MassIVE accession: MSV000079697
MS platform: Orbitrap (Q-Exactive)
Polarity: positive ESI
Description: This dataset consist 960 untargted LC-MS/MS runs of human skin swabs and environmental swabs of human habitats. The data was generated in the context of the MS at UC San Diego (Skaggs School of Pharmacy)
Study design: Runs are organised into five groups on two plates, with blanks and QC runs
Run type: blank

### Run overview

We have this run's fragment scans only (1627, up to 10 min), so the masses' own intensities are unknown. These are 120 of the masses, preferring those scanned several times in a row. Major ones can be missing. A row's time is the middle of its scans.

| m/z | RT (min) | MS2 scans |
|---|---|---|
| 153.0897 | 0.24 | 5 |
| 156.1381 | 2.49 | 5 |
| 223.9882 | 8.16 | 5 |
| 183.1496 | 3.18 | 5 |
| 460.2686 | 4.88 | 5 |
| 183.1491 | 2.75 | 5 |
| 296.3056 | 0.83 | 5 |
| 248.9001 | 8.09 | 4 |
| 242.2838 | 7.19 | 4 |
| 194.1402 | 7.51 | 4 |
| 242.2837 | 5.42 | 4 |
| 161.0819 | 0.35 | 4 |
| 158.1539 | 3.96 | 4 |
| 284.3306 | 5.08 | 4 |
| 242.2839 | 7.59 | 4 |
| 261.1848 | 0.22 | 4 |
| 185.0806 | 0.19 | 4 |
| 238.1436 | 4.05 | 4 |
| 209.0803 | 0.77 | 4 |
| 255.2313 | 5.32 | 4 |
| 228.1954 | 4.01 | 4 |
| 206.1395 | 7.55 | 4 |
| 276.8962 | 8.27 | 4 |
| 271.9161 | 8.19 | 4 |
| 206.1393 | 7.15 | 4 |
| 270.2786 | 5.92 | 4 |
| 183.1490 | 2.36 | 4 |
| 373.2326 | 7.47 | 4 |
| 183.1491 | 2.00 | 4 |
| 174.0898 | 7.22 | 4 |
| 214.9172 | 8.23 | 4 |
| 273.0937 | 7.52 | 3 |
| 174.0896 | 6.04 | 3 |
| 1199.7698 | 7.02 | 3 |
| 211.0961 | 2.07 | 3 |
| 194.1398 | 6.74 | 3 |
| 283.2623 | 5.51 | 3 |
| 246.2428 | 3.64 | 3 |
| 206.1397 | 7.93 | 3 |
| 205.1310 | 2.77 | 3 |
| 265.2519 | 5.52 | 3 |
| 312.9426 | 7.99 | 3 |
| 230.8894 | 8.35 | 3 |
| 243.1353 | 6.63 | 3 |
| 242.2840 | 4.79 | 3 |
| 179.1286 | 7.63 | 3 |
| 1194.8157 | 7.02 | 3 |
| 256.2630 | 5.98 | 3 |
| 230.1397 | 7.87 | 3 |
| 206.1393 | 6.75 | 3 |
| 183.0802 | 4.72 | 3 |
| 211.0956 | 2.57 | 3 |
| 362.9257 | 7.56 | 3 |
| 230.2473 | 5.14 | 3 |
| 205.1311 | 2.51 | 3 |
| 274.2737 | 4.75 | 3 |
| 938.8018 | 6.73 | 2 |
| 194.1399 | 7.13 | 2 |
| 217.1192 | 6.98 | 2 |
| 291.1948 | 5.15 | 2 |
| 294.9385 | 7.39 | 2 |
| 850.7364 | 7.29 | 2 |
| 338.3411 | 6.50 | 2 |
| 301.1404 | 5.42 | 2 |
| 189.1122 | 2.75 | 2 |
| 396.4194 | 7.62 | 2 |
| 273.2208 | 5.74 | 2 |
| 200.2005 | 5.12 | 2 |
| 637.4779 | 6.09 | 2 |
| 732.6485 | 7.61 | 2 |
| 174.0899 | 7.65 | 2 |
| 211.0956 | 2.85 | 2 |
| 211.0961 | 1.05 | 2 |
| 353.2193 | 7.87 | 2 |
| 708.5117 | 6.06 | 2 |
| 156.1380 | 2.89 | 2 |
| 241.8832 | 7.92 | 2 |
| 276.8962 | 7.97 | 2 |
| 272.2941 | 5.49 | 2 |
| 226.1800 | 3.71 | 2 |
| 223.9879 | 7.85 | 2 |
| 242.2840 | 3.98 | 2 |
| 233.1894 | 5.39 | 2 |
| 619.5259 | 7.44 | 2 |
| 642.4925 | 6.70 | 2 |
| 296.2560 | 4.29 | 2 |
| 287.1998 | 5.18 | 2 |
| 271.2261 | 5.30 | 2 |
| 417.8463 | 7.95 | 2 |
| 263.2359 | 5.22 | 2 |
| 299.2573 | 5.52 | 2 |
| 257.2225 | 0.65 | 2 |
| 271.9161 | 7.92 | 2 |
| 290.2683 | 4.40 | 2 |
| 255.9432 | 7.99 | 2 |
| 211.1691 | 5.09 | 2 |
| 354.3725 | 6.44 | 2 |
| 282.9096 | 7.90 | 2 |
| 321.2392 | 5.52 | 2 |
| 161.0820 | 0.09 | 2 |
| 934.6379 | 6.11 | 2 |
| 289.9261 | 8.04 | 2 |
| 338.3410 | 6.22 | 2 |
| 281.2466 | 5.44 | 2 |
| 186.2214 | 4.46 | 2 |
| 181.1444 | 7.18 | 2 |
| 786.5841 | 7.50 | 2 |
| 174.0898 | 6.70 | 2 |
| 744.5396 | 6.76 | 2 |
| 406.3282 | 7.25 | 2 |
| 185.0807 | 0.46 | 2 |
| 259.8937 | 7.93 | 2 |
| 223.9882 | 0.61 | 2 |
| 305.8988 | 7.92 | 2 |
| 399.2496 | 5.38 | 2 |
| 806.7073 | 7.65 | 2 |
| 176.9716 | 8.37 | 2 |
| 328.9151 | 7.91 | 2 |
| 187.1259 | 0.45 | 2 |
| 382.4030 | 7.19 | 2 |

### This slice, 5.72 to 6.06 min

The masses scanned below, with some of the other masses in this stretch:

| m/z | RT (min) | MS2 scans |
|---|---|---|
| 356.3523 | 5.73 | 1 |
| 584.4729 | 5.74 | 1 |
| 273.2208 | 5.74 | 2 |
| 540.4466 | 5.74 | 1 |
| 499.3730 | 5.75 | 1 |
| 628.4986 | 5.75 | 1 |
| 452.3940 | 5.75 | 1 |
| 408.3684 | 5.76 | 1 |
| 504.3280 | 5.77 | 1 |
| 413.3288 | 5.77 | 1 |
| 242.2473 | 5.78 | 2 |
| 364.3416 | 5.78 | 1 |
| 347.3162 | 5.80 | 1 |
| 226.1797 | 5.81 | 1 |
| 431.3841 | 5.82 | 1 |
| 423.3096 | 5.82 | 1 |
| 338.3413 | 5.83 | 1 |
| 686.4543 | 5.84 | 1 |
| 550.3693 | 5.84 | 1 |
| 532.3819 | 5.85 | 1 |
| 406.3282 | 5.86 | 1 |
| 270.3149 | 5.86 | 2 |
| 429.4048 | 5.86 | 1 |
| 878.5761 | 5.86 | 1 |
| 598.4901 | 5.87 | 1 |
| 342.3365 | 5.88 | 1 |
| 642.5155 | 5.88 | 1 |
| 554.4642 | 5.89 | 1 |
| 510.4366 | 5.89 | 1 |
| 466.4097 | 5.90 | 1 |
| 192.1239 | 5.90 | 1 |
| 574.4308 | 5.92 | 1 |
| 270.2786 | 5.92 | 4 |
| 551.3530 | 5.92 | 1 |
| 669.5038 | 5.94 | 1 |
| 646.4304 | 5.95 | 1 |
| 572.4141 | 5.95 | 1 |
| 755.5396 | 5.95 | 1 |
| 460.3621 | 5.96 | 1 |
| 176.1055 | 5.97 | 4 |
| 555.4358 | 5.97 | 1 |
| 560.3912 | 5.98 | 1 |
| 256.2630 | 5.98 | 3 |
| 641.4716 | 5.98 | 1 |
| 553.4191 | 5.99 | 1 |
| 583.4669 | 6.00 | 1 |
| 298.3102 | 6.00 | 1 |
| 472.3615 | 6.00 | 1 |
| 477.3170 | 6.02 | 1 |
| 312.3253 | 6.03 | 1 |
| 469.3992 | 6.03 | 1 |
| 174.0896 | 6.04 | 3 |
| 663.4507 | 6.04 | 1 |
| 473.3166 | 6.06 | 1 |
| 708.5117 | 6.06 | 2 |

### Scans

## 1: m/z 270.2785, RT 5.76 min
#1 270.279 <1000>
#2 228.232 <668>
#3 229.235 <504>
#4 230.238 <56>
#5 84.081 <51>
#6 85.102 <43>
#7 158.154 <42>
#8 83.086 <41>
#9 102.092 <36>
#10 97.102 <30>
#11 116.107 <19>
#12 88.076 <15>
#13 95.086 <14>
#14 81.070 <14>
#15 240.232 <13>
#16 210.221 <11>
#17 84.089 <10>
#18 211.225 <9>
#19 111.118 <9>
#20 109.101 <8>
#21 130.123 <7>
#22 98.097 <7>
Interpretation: C17H36NO+; most likely C17H35NO as [M+H]+. No structure assigned. Confidence 0.92.

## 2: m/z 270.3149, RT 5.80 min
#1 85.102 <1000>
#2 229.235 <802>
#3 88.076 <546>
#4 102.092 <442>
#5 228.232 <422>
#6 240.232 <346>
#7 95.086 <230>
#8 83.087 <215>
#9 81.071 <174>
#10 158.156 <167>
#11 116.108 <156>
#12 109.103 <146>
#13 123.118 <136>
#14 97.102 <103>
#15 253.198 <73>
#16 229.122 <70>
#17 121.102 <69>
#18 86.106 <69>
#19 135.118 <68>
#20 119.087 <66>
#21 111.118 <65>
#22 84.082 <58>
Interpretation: Small ions: 85.102 C6H13+.

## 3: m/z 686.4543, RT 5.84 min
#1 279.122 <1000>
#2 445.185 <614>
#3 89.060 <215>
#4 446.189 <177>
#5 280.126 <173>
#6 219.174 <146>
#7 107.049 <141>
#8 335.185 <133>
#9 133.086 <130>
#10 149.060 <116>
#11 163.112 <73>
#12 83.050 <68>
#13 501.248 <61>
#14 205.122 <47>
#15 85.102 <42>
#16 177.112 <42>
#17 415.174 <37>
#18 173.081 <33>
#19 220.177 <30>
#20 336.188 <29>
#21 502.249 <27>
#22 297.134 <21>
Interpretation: Small ions: 89.060 C4H9O2+, 83.050 C5H7O+.

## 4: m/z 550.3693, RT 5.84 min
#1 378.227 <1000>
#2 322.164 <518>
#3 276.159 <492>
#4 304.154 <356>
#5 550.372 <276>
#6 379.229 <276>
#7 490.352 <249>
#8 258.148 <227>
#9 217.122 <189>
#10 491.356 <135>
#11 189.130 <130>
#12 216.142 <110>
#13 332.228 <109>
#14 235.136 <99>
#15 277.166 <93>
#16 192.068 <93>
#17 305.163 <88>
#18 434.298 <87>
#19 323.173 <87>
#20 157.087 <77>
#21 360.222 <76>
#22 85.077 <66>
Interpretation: Losses from the precursor: C2H4O2 to 490.352. Ion formula probably C31H52NO7+. Confidence 0.82.

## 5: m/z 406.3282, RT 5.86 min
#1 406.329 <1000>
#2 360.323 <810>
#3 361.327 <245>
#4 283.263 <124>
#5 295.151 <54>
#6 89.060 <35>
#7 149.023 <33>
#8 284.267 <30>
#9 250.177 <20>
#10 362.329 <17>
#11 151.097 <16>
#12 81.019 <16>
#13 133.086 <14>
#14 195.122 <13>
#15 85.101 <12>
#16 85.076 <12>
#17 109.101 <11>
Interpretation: Losses from the precursor: CH2O2 to 360.323. C23H45NNaO3+; most likely C23H45NO3 as [M+Na]+. No structure assigned. Another ion of the same compound would help confirm this. Confidence 0.75.

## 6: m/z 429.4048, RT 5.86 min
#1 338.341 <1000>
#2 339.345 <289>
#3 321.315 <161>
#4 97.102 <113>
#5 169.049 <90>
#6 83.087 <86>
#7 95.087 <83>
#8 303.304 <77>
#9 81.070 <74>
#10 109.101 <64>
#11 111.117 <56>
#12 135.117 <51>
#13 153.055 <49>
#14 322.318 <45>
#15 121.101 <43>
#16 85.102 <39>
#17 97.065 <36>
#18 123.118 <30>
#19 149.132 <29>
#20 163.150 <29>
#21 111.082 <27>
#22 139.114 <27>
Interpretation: Small ions: 135.117 C10H15+, 111.117 C8H15+, 109.101 C8H13+, 97.102 C7H13+, 81.070 C6H9+. Tentative formulas, best first: C25H53N2O3+ 0.20.

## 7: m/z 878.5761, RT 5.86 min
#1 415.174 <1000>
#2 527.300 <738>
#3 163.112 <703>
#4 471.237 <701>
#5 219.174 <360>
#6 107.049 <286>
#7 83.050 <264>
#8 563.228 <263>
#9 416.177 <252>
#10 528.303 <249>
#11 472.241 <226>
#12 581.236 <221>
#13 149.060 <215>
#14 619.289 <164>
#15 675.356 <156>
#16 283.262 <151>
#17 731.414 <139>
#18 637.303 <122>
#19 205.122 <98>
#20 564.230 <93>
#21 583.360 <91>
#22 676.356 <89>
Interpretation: Small ions: 107.049 C7H7O+, 83.050 C5H7O+.

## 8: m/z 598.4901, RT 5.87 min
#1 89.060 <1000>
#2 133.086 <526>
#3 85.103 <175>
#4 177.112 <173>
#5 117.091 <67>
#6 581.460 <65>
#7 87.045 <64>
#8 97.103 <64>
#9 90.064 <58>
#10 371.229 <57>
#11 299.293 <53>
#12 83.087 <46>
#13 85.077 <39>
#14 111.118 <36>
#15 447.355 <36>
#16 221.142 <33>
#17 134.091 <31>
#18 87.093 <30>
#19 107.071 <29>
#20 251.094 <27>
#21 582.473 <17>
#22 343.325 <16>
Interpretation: Tentatively CCCCCCCCCCCCCCCOCCOCCOCCOCCOCCOCCOCCOCCO or a related isomer (C31H64O9, [M+NH4]+). Confidence 0.68.

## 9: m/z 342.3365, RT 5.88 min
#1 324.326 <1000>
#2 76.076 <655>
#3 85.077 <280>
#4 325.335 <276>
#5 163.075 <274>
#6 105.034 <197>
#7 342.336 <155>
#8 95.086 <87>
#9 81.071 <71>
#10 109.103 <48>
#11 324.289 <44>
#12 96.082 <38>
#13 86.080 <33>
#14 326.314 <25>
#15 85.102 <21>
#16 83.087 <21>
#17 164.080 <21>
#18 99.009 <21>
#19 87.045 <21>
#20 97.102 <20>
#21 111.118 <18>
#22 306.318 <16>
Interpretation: C21H44NO2+; most likely C21H43NO2 as [M+H]+. No structure assigned. Confidence 0.87.
Chance of each structure for C21H43NO2 [M+H]+: N-(2-hydroxypropyl)octadecanamide, CCCCCCCCCCCCCCCCCC(=O)NCC(C)O: 0.13 | not listed: 0.87

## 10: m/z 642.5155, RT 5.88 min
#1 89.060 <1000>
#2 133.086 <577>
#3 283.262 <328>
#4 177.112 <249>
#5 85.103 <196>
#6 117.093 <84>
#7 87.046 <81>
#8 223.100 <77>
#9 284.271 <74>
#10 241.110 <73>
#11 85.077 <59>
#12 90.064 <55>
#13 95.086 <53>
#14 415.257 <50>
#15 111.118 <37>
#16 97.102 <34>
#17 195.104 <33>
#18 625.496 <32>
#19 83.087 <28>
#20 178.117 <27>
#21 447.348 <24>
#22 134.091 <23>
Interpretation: C33H72NO10+; most likely C33H68O10 as [M+NH4]+. No structure assigned. Confidence 0.95.
Chance of each structure for C33H68O10 [M+NH4]+: CCCCCCCCCCCCCCCOCCOCCOCCOCCOCCOCCOCCOCCOCCO: 0.51 | not listed: 0.49

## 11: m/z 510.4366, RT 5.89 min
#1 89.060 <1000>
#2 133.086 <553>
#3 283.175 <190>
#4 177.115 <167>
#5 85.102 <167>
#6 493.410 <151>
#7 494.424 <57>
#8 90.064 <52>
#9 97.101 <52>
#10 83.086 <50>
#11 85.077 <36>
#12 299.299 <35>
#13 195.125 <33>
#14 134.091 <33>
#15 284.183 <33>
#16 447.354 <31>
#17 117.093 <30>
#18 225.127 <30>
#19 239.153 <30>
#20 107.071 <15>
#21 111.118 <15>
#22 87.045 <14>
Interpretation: Tentatively CCCCCCCCCCCCCCCOCCOCCOCCOCCOCCOCCO or a related isomer (C27H56O7, [M+NH4]+). Confidence 0.51.

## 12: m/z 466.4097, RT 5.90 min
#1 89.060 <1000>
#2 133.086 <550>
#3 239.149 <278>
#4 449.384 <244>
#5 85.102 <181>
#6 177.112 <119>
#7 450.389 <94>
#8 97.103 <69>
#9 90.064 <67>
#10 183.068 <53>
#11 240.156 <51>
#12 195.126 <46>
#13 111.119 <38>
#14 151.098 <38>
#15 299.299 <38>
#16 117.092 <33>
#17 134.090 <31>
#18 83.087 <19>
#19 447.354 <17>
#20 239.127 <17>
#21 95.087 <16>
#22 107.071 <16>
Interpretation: Losses from the precursor: NH3 to 449.384. Tentatively CCCCCCCCCCCCCCCOCCOCCOCCOCCOCCO or a related isomer (C25H52O6, [M+NH4]+). Confidence 0.54. Class: Organooxygen compounds.

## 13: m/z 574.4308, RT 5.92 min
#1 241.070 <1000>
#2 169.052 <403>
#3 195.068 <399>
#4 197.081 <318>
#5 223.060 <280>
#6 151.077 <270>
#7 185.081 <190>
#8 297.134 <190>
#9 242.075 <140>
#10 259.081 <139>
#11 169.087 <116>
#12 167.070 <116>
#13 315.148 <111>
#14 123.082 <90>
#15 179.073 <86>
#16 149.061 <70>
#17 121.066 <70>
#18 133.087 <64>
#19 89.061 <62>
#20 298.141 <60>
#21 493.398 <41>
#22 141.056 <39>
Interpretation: The ion is C31H60NO8+. Confidence 0.95.

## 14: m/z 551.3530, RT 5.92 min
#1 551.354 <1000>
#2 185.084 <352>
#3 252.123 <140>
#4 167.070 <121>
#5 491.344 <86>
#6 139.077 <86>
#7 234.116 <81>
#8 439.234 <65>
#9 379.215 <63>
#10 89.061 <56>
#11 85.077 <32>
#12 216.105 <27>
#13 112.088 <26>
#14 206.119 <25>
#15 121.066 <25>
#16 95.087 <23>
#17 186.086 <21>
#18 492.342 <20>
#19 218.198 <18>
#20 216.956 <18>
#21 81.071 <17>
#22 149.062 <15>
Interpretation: The ion is C29H52NaO8+. Another ion of the same compound would help confirm this.

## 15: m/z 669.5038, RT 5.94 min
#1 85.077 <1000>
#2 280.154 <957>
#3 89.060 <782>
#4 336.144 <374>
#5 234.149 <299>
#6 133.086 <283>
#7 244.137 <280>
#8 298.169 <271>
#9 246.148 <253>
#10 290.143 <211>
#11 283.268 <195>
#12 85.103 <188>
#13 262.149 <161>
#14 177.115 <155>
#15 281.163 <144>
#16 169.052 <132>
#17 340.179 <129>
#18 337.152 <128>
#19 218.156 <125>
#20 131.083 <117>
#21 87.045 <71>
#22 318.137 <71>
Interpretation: Small ions: 89.060 C4H9O2+, 85.077 C4H9N2+.

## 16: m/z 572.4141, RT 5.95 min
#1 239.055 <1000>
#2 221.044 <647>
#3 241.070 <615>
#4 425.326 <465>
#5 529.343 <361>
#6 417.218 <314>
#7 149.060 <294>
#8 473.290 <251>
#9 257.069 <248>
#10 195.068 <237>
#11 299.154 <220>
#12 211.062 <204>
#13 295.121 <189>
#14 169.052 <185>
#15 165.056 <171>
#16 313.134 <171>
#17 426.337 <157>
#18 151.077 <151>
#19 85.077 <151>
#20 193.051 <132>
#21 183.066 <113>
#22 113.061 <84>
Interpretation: Ion formula probably C31H58NO8+. Confidence 0.63.

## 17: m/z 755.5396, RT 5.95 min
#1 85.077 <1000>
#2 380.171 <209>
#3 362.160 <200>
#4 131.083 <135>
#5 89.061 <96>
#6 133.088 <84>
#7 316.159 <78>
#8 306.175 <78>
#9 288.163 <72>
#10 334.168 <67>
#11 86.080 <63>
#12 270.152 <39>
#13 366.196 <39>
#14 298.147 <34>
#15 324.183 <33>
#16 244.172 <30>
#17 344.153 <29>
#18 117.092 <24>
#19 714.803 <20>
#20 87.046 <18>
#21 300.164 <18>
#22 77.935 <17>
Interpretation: Ion formula probably C41H75N2O10+. Another ion of the same compound would help confirm this. Confidence 0.60.

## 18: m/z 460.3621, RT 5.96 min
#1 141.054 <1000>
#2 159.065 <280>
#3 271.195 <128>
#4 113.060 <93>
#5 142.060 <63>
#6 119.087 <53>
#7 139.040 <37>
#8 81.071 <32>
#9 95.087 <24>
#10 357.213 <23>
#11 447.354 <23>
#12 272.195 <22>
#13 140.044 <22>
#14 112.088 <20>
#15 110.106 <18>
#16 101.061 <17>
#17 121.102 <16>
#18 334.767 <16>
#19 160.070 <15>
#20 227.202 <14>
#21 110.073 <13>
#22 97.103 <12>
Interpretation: Ion formula probably C25H50NO6+. Confidence 0.57.

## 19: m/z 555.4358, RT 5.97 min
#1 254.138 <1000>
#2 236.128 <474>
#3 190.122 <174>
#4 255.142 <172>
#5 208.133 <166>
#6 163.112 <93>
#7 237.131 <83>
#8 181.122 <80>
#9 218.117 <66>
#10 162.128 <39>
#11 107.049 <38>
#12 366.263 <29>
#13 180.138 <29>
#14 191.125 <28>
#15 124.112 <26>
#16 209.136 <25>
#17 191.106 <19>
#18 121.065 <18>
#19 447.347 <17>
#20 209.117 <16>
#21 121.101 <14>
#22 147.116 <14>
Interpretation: Ion formula probably C31H59N2O6+. Confidence 0.57.

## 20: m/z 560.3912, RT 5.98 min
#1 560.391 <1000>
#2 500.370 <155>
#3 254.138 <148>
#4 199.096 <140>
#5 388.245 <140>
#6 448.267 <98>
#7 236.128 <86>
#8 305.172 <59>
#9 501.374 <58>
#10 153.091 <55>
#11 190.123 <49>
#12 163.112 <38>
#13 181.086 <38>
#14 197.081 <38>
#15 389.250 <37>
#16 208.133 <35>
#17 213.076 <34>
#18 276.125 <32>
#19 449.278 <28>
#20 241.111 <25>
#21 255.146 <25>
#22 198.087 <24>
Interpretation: No annotation.

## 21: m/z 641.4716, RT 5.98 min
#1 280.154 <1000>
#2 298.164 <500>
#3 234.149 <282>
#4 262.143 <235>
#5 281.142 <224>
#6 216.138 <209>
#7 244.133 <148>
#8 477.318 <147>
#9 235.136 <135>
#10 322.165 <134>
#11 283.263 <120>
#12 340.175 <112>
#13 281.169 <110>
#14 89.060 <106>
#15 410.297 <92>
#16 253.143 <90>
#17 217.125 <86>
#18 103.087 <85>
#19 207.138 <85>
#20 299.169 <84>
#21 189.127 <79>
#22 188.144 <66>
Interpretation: Ion formula probably C35H65N2O8+. Confidence 0.67.

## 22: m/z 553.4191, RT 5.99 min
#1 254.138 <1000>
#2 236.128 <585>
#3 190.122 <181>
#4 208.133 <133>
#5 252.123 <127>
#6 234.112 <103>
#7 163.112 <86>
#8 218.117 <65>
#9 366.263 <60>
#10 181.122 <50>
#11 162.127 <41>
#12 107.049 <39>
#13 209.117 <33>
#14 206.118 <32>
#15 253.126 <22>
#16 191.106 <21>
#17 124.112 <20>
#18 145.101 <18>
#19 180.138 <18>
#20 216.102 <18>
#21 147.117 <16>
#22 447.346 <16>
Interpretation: Ion formula probably C31H57N2O6+. Confidence 0.51.

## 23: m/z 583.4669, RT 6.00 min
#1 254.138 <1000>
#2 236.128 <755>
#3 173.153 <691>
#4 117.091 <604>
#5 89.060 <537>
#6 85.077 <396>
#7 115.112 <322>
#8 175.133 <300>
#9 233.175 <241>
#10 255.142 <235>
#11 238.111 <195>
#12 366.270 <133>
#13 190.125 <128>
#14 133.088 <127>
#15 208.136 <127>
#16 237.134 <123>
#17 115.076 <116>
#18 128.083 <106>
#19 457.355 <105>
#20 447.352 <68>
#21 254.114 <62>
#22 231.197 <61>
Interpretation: Small ions: 115.112 C7H15O+, 115.076 C6H11O2+, 89.060 C4H9O2+, 85.077 C4H9N2+.

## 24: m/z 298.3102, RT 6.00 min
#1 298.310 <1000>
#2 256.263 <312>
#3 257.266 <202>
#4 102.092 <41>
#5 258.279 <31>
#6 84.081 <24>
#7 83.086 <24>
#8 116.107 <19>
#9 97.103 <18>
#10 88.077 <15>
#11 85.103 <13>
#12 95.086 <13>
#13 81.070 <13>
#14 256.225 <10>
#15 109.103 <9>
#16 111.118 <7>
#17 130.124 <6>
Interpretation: C19H40NO+; most likely C19H39NO as [M+H]+. No structure assigned. Confidence 0.96.
Chance of each structure for C19H39NO [M+H]+: Hexadecanoic acid propylamide, CCCCCCCCCCCCCCCC(=O)NCCC: 0.15 | Palmitoylisopropylamide, CCCCCCCCCCCCCCCC(=O)NC(C)C: 0.09 | not listed: 0.76

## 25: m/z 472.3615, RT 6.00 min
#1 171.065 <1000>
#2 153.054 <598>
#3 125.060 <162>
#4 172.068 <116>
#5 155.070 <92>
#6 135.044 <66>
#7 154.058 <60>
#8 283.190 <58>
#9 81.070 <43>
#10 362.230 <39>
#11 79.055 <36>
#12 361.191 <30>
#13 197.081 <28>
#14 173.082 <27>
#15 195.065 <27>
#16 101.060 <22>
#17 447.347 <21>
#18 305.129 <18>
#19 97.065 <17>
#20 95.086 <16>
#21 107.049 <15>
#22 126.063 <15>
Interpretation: C26H50NO6+; most likely C26H46O6 as [M+NH4]+. No structure assigned. Confidence 0.92.

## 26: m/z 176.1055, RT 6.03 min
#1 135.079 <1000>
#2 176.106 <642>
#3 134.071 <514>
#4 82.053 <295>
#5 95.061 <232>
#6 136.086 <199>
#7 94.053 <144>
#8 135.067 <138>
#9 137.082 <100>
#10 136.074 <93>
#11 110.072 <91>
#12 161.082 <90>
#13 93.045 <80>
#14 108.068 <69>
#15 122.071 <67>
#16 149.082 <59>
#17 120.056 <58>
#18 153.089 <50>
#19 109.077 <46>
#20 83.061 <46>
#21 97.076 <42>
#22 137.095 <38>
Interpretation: Small ions: 135.067 C6H7N4+, 134.071 C7H8N3+, 122.071 C6H8N3+, 120.056 C6H6N3+, 110.072 C5H8N3+.

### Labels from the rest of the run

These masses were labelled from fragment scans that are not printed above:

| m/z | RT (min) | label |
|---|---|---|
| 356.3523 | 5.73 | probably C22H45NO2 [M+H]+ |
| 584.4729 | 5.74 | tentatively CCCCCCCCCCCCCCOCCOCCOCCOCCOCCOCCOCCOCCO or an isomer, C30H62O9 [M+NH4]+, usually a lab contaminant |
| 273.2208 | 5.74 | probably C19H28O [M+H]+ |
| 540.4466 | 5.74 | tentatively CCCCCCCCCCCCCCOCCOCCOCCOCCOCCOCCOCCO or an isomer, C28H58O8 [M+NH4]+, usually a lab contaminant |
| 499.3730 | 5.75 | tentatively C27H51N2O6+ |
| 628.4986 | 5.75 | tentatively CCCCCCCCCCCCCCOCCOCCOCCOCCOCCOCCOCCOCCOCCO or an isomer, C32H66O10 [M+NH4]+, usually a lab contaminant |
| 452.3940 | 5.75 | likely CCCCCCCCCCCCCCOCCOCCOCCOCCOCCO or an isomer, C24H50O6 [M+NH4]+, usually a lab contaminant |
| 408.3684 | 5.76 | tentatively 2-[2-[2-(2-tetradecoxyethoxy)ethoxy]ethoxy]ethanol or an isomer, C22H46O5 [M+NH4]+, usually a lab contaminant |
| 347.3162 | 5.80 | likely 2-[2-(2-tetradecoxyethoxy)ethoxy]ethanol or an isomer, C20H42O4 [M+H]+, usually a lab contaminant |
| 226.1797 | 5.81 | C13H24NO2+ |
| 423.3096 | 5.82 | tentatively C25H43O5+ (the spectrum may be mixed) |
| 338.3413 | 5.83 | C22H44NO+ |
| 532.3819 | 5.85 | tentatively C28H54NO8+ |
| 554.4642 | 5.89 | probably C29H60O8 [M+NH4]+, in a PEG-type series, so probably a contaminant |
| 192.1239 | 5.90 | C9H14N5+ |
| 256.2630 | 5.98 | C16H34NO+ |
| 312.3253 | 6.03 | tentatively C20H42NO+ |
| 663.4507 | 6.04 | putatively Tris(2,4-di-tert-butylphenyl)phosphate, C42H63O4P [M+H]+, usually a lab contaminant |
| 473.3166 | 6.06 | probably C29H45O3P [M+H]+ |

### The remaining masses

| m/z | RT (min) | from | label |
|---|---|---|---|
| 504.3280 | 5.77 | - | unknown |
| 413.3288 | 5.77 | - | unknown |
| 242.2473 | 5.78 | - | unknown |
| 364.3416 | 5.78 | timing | probably [M+NH4]+ of the molecule that gives 347.3162 (likely 2-[2-(2-tetradecoxyethoxy)ethoxy]ethanol or an isomer), usually a lab contaminant |
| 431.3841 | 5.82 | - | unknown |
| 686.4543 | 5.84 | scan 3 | unknown |
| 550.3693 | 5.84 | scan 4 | tentatively C31H52NO7+ |
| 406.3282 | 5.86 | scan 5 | probably C23H45NO3 [M+Na]+ |
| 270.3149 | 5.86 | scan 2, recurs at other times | unknown (perhaps background, or a peak's tail) |
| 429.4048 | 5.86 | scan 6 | unknown |
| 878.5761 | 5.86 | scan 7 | unknown |
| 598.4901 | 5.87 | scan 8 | tentatively CCCCCCCCCCCCCCCOCCOCCOCCOCCOCCOCCOCCOCCO or an isomer, C31H64O9 [M+NH4]+, usually a lab contaminant |
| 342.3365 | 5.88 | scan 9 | probably C21H43NO2 [M+H]+ |
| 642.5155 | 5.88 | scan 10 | probably C33H68O10 [M+NH4]+, in a PEG-type series, so probably a contaminant |
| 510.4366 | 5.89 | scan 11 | tentatively CCCCCCCCCCCCCCCOCCOCCOCCOCCOCCOCCO or an isomer, C27H56O7 [M+NH4]+, usually a lab contaminant |
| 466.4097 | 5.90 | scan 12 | tentatively CCCCCCCCCCCCCCCOCCOCCOCCOCCOCCO or an isomer, C25H52O6 [M+NH4]+, usually a lab contaminant |
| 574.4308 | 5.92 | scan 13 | C31H60NO8+ |
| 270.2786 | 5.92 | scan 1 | probably C17H35NO [M+H]+ |
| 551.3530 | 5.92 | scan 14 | probably C29H52NaO8+ |
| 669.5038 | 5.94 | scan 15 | unknown |
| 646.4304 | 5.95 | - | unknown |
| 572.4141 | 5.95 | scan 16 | tentatively C31H58NO8+ |
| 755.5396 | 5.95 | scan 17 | tentatively C41H75N2O10+ |
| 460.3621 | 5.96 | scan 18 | tentatively C25H50NO6+ |
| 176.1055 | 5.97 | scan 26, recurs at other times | unknown (perhaps background, or a peak's tail) |
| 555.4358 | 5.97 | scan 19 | tentatively C31H59N2O6+ |
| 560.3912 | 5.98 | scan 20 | unknown |
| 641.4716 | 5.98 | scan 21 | tentatively C35H65N2O8+ |
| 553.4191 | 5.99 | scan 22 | tentatively C31H57N2O6+ |
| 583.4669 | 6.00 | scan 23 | unknown |
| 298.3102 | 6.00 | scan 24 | probably C19H39NO [M+H]+ |
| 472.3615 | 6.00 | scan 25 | probably C26H46O6 [M+NH4]+ |
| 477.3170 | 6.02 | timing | probably [M+Na]+ of the molecule that gives 472.3615 (C26H46O6) |
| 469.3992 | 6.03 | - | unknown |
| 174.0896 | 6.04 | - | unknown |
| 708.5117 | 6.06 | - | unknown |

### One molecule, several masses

- At 5.80 min, 2 masses probably come from one molecule, likely 2-[2-(2-tetradecoxyethoxy)ethoxy]ethanol or an isomer (C20H42O4), usually a lab contaminant: 347.3162 [M+H]+ and 364.3416 [M+NH4]+.
- At 6.00 min, 2 masses probably come from one molecule, C26H46O6: 472.3615 [M+NH4]+ and 477.3170 [M+Na]+.